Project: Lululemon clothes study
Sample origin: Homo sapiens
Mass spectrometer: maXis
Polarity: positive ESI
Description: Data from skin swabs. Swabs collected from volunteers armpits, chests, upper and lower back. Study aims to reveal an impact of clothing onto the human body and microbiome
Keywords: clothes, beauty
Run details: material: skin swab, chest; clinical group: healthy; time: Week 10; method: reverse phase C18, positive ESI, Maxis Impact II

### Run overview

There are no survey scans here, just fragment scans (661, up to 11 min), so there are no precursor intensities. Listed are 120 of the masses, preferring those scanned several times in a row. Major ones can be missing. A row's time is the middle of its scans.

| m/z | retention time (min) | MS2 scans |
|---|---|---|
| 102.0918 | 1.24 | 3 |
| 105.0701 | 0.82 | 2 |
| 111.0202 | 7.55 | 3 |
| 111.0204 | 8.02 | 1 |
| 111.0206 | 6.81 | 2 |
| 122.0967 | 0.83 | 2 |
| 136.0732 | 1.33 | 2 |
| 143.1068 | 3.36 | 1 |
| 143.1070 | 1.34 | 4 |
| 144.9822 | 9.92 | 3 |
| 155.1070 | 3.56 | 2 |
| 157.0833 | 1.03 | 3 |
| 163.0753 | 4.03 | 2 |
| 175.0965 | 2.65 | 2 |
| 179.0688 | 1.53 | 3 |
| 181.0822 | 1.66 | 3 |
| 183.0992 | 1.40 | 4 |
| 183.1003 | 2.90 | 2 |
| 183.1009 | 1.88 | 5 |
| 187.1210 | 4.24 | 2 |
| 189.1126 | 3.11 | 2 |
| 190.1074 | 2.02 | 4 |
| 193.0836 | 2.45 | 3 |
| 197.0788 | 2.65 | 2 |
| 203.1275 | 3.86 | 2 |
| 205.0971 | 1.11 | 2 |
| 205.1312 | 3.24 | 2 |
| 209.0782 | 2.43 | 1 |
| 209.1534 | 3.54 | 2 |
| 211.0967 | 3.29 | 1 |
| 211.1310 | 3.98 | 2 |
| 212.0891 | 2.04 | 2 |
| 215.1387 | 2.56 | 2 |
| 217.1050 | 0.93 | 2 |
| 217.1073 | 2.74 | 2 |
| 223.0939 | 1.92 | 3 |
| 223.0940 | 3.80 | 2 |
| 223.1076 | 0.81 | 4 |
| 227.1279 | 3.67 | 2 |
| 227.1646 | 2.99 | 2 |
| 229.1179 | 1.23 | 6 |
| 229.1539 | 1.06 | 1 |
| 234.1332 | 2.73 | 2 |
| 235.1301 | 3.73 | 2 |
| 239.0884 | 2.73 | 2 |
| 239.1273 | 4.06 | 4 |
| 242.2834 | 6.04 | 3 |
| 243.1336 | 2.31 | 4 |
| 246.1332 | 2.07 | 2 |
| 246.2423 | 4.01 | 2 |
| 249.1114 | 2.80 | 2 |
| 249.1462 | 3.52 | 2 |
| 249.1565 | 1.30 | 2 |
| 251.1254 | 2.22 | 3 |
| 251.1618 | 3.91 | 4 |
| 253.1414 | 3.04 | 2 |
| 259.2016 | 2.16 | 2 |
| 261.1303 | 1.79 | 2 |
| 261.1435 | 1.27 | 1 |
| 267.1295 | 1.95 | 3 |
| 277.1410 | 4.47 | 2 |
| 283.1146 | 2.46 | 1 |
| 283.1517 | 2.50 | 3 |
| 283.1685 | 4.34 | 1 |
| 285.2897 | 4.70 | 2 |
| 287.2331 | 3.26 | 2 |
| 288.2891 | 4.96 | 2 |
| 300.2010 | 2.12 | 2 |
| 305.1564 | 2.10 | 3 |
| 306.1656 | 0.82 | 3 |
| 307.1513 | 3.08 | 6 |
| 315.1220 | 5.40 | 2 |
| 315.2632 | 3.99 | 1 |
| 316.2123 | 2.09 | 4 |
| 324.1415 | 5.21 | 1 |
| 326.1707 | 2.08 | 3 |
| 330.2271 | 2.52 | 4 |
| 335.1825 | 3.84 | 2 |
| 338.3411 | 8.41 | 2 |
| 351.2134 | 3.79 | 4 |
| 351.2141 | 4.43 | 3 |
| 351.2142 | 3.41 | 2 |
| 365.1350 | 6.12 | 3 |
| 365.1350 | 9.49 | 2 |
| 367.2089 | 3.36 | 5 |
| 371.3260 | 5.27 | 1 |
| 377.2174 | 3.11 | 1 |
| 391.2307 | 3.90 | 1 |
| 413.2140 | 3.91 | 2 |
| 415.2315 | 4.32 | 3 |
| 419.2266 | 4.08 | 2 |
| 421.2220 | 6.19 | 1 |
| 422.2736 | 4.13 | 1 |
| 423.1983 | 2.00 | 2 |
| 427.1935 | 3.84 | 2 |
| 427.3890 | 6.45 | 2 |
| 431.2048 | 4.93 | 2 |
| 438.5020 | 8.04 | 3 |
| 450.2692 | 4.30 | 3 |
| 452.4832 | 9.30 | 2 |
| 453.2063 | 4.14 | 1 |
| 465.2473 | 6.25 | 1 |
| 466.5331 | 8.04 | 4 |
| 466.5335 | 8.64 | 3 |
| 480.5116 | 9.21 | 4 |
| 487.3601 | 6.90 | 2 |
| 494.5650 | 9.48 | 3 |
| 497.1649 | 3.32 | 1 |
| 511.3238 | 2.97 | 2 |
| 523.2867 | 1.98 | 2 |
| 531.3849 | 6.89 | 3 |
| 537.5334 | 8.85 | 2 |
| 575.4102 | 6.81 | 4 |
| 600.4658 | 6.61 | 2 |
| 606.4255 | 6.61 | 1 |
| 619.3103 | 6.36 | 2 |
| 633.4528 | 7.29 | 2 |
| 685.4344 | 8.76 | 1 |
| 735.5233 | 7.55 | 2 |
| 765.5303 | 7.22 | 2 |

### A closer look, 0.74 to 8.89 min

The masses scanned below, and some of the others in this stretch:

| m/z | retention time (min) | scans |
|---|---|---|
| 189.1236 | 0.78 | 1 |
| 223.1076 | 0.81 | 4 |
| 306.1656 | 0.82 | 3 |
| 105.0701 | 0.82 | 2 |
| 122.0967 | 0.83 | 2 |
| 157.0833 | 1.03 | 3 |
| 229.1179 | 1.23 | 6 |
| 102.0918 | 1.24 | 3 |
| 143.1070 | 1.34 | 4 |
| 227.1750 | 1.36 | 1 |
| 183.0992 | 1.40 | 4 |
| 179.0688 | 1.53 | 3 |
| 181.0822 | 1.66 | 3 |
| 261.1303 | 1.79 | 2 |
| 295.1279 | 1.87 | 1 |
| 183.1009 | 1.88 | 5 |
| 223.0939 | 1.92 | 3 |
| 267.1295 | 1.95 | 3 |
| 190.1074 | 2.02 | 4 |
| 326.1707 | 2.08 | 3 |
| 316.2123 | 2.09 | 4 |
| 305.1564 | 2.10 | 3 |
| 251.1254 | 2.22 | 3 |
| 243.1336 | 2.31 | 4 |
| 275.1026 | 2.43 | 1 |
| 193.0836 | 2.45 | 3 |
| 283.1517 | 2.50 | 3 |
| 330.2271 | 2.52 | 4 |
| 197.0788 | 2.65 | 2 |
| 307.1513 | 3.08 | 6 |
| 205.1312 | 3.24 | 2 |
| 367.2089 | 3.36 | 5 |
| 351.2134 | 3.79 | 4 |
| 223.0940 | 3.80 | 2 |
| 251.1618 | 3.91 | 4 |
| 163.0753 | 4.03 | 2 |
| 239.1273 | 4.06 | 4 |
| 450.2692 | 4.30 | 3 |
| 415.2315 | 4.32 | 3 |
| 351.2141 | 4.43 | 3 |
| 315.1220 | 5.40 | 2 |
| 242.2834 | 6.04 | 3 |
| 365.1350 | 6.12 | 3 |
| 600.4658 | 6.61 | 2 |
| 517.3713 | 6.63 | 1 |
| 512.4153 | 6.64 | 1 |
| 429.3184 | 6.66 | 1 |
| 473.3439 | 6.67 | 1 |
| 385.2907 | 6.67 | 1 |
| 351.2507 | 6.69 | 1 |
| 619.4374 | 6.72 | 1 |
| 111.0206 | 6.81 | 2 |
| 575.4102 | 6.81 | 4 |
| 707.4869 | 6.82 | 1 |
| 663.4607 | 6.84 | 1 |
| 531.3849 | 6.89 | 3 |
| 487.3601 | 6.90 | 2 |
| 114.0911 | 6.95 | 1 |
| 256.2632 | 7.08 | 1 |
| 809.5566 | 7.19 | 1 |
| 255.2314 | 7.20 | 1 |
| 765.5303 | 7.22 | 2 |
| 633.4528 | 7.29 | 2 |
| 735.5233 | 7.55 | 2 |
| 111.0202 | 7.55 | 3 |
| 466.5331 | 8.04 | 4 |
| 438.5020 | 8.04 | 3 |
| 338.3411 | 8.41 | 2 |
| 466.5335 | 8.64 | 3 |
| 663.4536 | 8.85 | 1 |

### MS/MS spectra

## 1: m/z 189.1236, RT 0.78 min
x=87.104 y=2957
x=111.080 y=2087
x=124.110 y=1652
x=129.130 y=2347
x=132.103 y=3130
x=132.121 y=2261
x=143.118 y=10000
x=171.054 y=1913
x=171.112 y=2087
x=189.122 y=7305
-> Ion C8H17N2O3+, likely [M+H]+ of C8H16N2O3; structure open.
Possible structures for C8H16N2O3 [M+H]+ (probability): Gly-Leu, CC(C)CC(NC(=O)CN)C(=O)O: 0.28 | Gly-Ile, CCC(C)C(NC(=O)CN)C(=O)O: 0.05 | something else: 0.67
Fragment ions: 111.080 = C7H11O+ loss of CH6N2O2 | 132.103 = C6H14NO2+ loss of C2H3NO | 143.118 = C7H15N2O+ loss of CH2O2 | 171.112 = C8H15N2O2+ loss of H2O | 189.122 = C8H17N2O3+ (precursor)

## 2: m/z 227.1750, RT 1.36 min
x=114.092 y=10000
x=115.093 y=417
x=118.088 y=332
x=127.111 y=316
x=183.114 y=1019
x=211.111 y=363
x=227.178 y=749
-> Ion formula C12H23N2O2+; adduct and structure open.
Fragment ions: 114.092 = C6H12NO+ | 183.114 = C9H15N2O2+ loss of C3H8 | 227.178 = C12H23N2O2+ (precursor)

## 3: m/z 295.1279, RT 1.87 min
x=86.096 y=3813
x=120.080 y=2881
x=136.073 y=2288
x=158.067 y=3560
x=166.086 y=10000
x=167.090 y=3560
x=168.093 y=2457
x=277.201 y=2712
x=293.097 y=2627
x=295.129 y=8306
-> Best structure, with high confidence: Glutamylphenylalanine, NC(CCC(=O)NC(Cc1ccccc1)C(=O)O)C(=O)O (C14H18N2O5, [M+H]+). Likely class: Carboxylic acids and derivatives.
Possible structures for C14H18N2O5 [M+H]+ (probability): Glutamylphenylalanine, NC(CCC(=O)NC(Cc1ccccc1)C(=O)O)C(=O)O: 0.93 | something else: 0.07
Fragment ions: 86.096 = C5H12N+ | 120.080 = C8H10N+ phenylalanine immonium | 166.086 = C9H12NO2+ from *NC(Cc1ccccc1)C(=O)O | 295.129 = C14H19N2O5+ (precursor)

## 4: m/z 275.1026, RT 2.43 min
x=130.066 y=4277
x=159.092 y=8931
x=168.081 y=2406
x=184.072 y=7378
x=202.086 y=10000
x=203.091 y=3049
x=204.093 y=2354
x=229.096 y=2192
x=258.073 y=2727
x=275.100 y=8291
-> C14H15N2O4+ fits the precursor's mass; [M+H]+ of C14H14N2O4. Structure not assigned.
Fragment ions: 130.066 = C9H8N+ | 159.092 = C10H11N2+ | 168.081 = C12H10N+ | 202.086 = C12H12NO2+ loss of C2H3NO2 | 229.096 = C13H13N2O2+ loss of CH2O2 | 275.100 = C14H15N2O4+ (precursor)

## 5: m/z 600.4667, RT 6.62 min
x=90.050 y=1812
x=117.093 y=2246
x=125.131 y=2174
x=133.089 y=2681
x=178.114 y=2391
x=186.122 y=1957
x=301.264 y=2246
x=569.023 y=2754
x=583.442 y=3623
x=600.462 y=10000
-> Ion formula C30H66NO10+; adduct and structure open. This scan alone may not settle the call.

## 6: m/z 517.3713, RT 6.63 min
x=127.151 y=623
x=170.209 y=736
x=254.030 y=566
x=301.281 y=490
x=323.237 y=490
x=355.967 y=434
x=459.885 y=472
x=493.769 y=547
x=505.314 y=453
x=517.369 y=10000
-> Ion formula C26H54NaO8+; adduct and structure open. Another ion of the same compound would help confirm this.

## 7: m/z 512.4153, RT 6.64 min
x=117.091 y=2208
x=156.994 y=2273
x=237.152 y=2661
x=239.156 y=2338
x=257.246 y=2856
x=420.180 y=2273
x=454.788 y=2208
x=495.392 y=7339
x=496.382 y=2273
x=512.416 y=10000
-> Ion formula probably C26H58NO8+. This scan alone may not settle the call.

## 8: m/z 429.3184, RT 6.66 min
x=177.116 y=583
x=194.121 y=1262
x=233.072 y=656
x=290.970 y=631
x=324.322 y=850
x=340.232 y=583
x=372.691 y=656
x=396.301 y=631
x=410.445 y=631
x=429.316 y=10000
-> Ion formula probably C22H46NaO6+. Another ion of the same compound would help confirm this.

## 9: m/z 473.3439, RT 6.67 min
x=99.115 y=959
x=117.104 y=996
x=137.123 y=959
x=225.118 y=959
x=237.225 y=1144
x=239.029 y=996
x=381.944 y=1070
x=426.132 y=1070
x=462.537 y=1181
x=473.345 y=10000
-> Ion formula probably C24H50NaO7+. Another ion of the same compound would help confirm this.

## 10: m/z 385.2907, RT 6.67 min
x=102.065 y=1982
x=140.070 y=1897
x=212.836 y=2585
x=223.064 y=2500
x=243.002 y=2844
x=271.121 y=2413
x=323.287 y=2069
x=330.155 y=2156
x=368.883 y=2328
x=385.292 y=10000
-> Ion formula C20H42NaO5+; adduct and structure open. Another ion of the same compound would help confirm this. Some main peaks are unassigned, so the spectrum may be mixed.

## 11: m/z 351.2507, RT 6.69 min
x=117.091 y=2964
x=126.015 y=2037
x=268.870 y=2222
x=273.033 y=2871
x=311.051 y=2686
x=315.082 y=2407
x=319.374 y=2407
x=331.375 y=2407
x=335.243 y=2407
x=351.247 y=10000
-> Ion formula C19H36NaO4+; adduct and structure open. Another ion of the same compound would help confirm this. Some main peaks are unassigned, so the spectrum may be mixed.

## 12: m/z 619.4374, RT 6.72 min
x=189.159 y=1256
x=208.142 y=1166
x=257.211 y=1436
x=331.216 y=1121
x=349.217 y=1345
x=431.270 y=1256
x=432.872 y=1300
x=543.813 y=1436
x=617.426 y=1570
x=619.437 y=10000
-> Ion formula probably C31H64NaO10+. Another ion of the same compound would help confirm this.

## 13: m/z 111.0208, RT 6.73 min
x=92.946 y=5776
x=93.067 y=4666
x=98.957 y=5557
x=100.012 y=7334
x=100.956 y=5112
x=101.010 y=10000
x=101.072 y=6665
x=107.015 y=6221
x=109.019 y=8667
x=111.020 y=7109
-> Ion formula probably C2H8O3P+. This scan alone may not settle the call. Some main peaks are unassigned, so the spectrum may be mixed.

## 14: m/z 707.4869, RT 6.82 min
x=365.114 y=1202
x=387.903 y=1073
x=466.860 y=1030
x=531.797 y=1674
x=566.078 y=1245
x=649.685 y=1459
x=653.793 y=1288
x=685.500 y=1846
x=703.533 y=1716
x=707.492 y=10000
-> Ion formula probably C35H72NaO12+. Another ion of the same compound would help confirm this. Some main peaks are unassigned, so the spectrum may be mixed.

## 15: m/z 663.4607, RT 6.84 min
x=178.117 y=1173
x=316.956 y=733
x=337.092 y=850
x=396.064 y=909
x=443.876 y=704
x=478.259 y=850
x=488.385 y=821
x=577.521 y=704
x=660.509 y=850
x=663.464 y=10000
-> Ion formula probably C33H68NaO11+. Another ion of the same compound would help confirm this.

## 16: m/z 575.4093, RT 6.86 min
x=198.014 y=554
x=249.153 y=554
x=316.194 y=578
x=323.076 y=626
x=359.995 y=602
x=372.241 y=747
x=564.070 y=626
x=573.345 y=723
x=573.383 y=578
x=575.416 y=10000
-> Ion formula probably C29H60NaO9+. Another ion of the same compound would help confirm this.

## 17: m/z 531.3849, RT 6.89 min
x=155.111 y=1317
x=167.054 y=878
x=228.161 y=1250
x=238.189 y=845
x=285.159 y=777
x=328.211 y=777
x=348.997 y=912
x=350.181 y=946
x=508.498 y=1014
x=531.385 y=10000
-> Ion formula probably C27H56NaO8+. Another ion of the same compound would help confirm this.

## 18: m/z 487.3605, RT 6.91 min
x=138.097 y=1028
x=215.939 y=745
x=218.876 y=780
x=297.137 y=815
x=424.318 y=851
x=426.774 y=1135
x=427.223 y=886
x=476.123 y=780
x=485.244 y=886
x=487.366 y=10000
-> Ion formula probably C25H52NaO7+. Another ion of the same compound would help confirm this.

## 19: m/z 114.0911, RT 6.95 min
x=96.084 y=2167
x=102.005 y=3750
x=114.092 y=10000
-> Ion formula probably C6H12NO+.

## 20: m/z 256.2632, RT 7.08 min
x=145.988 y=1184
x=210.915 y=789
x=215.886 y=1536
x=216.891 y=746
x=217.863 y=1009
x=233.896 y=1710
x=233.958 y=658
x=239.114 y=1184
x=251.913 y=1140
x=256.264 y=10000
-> Ion formula probably C16H34NO+. This scan alone may not settle the call.

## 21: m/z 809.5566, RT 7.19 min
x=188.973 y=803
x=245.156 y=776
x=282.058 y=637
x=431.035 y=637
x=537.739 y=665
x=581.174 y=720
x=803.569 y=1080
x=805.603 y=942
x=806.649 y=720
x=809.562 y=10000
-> Ion formula probably C40H82NaO14+. Another ion of the same compound would help confirm this.

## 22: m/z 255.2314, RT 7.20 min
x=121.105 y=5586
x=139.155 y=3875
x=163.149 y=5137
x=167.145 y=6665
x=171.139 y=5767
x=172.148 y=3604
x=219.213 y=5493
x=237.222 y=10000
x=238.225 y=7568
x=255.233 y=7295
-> Ion formula C16H31O2+; adduct and structure open. Some main peaks are unassigned, so the spectrum may be mixed.

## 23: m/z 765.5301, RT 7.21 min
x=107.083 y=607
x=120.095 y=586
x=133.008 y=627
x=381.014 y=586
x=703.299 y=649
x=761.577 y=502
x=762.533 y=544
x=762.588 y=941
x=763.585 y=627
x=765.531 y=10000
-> Ion formula probably C38H78NaO13+. Another ion of the same compound would help confirm this.

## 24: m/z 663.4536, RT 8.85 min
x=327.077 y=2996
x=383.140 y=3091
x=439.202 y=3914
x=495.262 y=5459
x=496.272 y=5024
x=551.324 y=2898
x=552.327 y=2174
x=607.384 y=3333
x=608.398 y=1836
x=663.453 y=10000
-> Ion formula C42H64O4P+; adduct and structure open. Likely class: Organic phosphoric acids and derivatives.
Fragment ions: 383.140 = C22H24O4P+ | 439.202 = C26H32O4P+ | 495.262 = C30H40O4P+ | 551.324 = C34H48O4P+ | 663.453 = C42H64O4P+ (precursor)

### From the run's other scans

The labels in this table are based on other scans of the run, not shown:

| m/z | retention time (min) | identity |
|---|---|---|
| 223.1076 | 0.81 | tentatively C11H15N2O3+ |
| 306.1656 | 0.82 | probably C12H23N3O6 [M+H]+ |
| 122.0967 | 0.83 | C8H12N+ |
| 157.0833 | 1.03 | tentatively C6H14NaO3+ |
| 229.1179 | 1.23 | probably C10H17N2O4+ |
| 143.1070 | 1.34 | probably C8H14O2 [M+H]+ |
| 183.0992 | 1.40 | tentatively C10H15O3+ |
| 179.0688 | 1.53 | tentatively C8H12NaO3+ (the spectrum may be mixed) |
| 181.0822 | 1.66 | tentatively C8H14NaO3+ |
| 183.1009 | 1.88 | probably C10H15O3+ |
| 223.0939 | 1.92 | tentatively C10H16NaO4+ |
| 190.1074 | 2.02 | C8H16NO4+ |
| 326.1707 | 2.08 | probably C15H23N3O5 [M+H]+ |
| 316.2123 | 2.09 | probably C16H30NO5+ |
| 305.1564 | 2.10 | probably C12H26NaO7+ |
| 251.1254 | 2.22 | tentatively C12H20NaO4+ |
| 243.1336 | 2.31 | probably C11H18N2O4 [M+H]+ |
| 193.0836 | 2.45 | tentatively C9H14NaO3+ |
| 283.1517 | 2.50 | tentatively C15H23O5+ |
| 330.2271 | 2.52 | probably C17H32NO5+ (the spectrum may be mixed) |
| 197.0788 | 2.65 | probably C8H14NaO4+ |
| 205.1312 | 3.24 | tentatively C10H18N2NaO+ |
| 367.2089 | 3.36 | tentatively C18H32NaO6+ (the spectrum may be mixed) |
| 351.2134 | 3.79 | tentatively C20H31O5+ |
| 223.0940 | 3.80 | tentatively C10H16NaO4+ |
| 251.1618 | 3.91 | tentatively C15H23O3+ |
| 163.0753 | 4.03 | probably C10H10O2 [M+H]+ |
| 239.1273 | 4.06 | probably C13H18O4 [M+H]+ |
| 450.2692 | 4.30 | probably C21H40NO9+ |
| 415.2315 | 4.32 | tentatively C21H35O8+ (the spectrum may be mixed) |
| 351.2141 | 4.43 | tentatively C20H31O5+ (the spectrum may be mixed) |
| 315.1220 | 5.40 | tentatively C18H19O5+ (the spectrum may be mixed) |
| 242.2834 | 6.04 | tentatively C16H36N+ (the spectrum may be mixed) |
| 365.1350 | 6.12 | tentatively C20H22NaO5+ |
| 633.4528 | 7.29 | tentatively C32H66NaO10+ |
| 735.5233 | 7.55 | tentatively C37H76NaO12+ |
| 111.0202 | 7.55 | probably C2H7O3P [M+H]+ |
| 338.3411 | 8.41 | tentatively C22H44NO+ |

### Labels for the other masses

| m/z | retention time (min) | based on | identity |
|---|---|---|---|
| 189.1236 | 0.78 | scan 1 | probably C8H16N2O3 [M+H]+ |
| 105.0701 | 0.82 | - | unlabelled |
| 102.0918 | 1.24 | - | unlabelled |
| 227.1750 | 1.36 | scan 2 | C12H23N2O2+ |
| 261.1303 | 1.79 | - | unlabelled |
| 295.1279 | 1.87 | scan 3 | Glutamylphenylalanine, C14H18N2O5 [M+H]+ |
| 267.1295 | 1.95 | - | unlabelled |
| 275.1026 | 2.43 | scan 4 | probably C14H14N2O4 [M+H]+ |
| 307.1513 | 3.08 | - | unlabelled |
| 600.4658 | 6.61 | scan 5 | probably C30H66NO10+ |
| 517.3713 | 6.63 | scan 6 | probably C26H54NaO8+ |
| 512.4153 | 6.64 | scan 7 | tentatively C26H58NO8+ |
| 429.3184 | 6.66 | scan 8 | tentatively C22H46NaO6+ |
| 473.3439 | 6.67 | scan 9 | tentatively C24H50NaO7+ |
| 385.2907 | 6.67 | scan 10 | probably C20H42NaO5+ (the spectrum may be mixed) |
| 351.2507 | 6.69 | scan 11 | probably C19H36NaO4+ (the spectrum may be mixed) |
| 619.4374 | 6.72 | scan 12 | tentatively C31H64NaO10+, in a PEG-type series, so probably a contaminant |
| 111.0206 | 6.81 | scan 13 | tentatively C2H8O3P+ (the spectrum may be mixed) |
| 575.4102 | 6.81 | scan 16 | tentatively C29H60NaO9+, in a PEG-type series, so probably a contaminant |
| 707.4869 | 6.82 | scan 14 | tentatively C35H72NaO12+ (the spectrum may be mixed), in a PEG-type series, so probably a contaminant |
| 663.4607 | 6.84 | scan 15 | tentatively C33H68NaO11+, in a PEG-type series, so probably a contaminant |
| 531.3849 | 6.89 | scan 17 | tentatively C27H56NaO8+, in a PEG-type series, so probably a contaminant |
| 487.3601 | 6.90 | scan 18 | tentatively C25H52NaO7+, in a PEG-type series, so probably a contaminant |
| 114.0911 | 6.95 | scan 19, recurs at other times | tentatively C6H12NO+ (perhaps background, or a peak's tail) |
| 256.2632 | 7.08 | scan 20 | tentatively C16H34NO+ |
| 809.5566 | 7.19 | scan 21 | tentatively C40H82NaO14+ |
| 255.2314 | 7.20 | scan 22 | probably C16H31O2+ (the spectrum may be mixed) |
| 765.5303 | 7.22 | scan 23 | tentatively C38H78NaO13+ |
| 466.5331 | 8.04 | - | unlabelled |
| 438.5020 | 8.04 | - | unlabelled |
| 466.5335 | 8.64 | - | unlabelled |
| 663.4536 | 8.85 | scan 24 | C42H64O4P+ |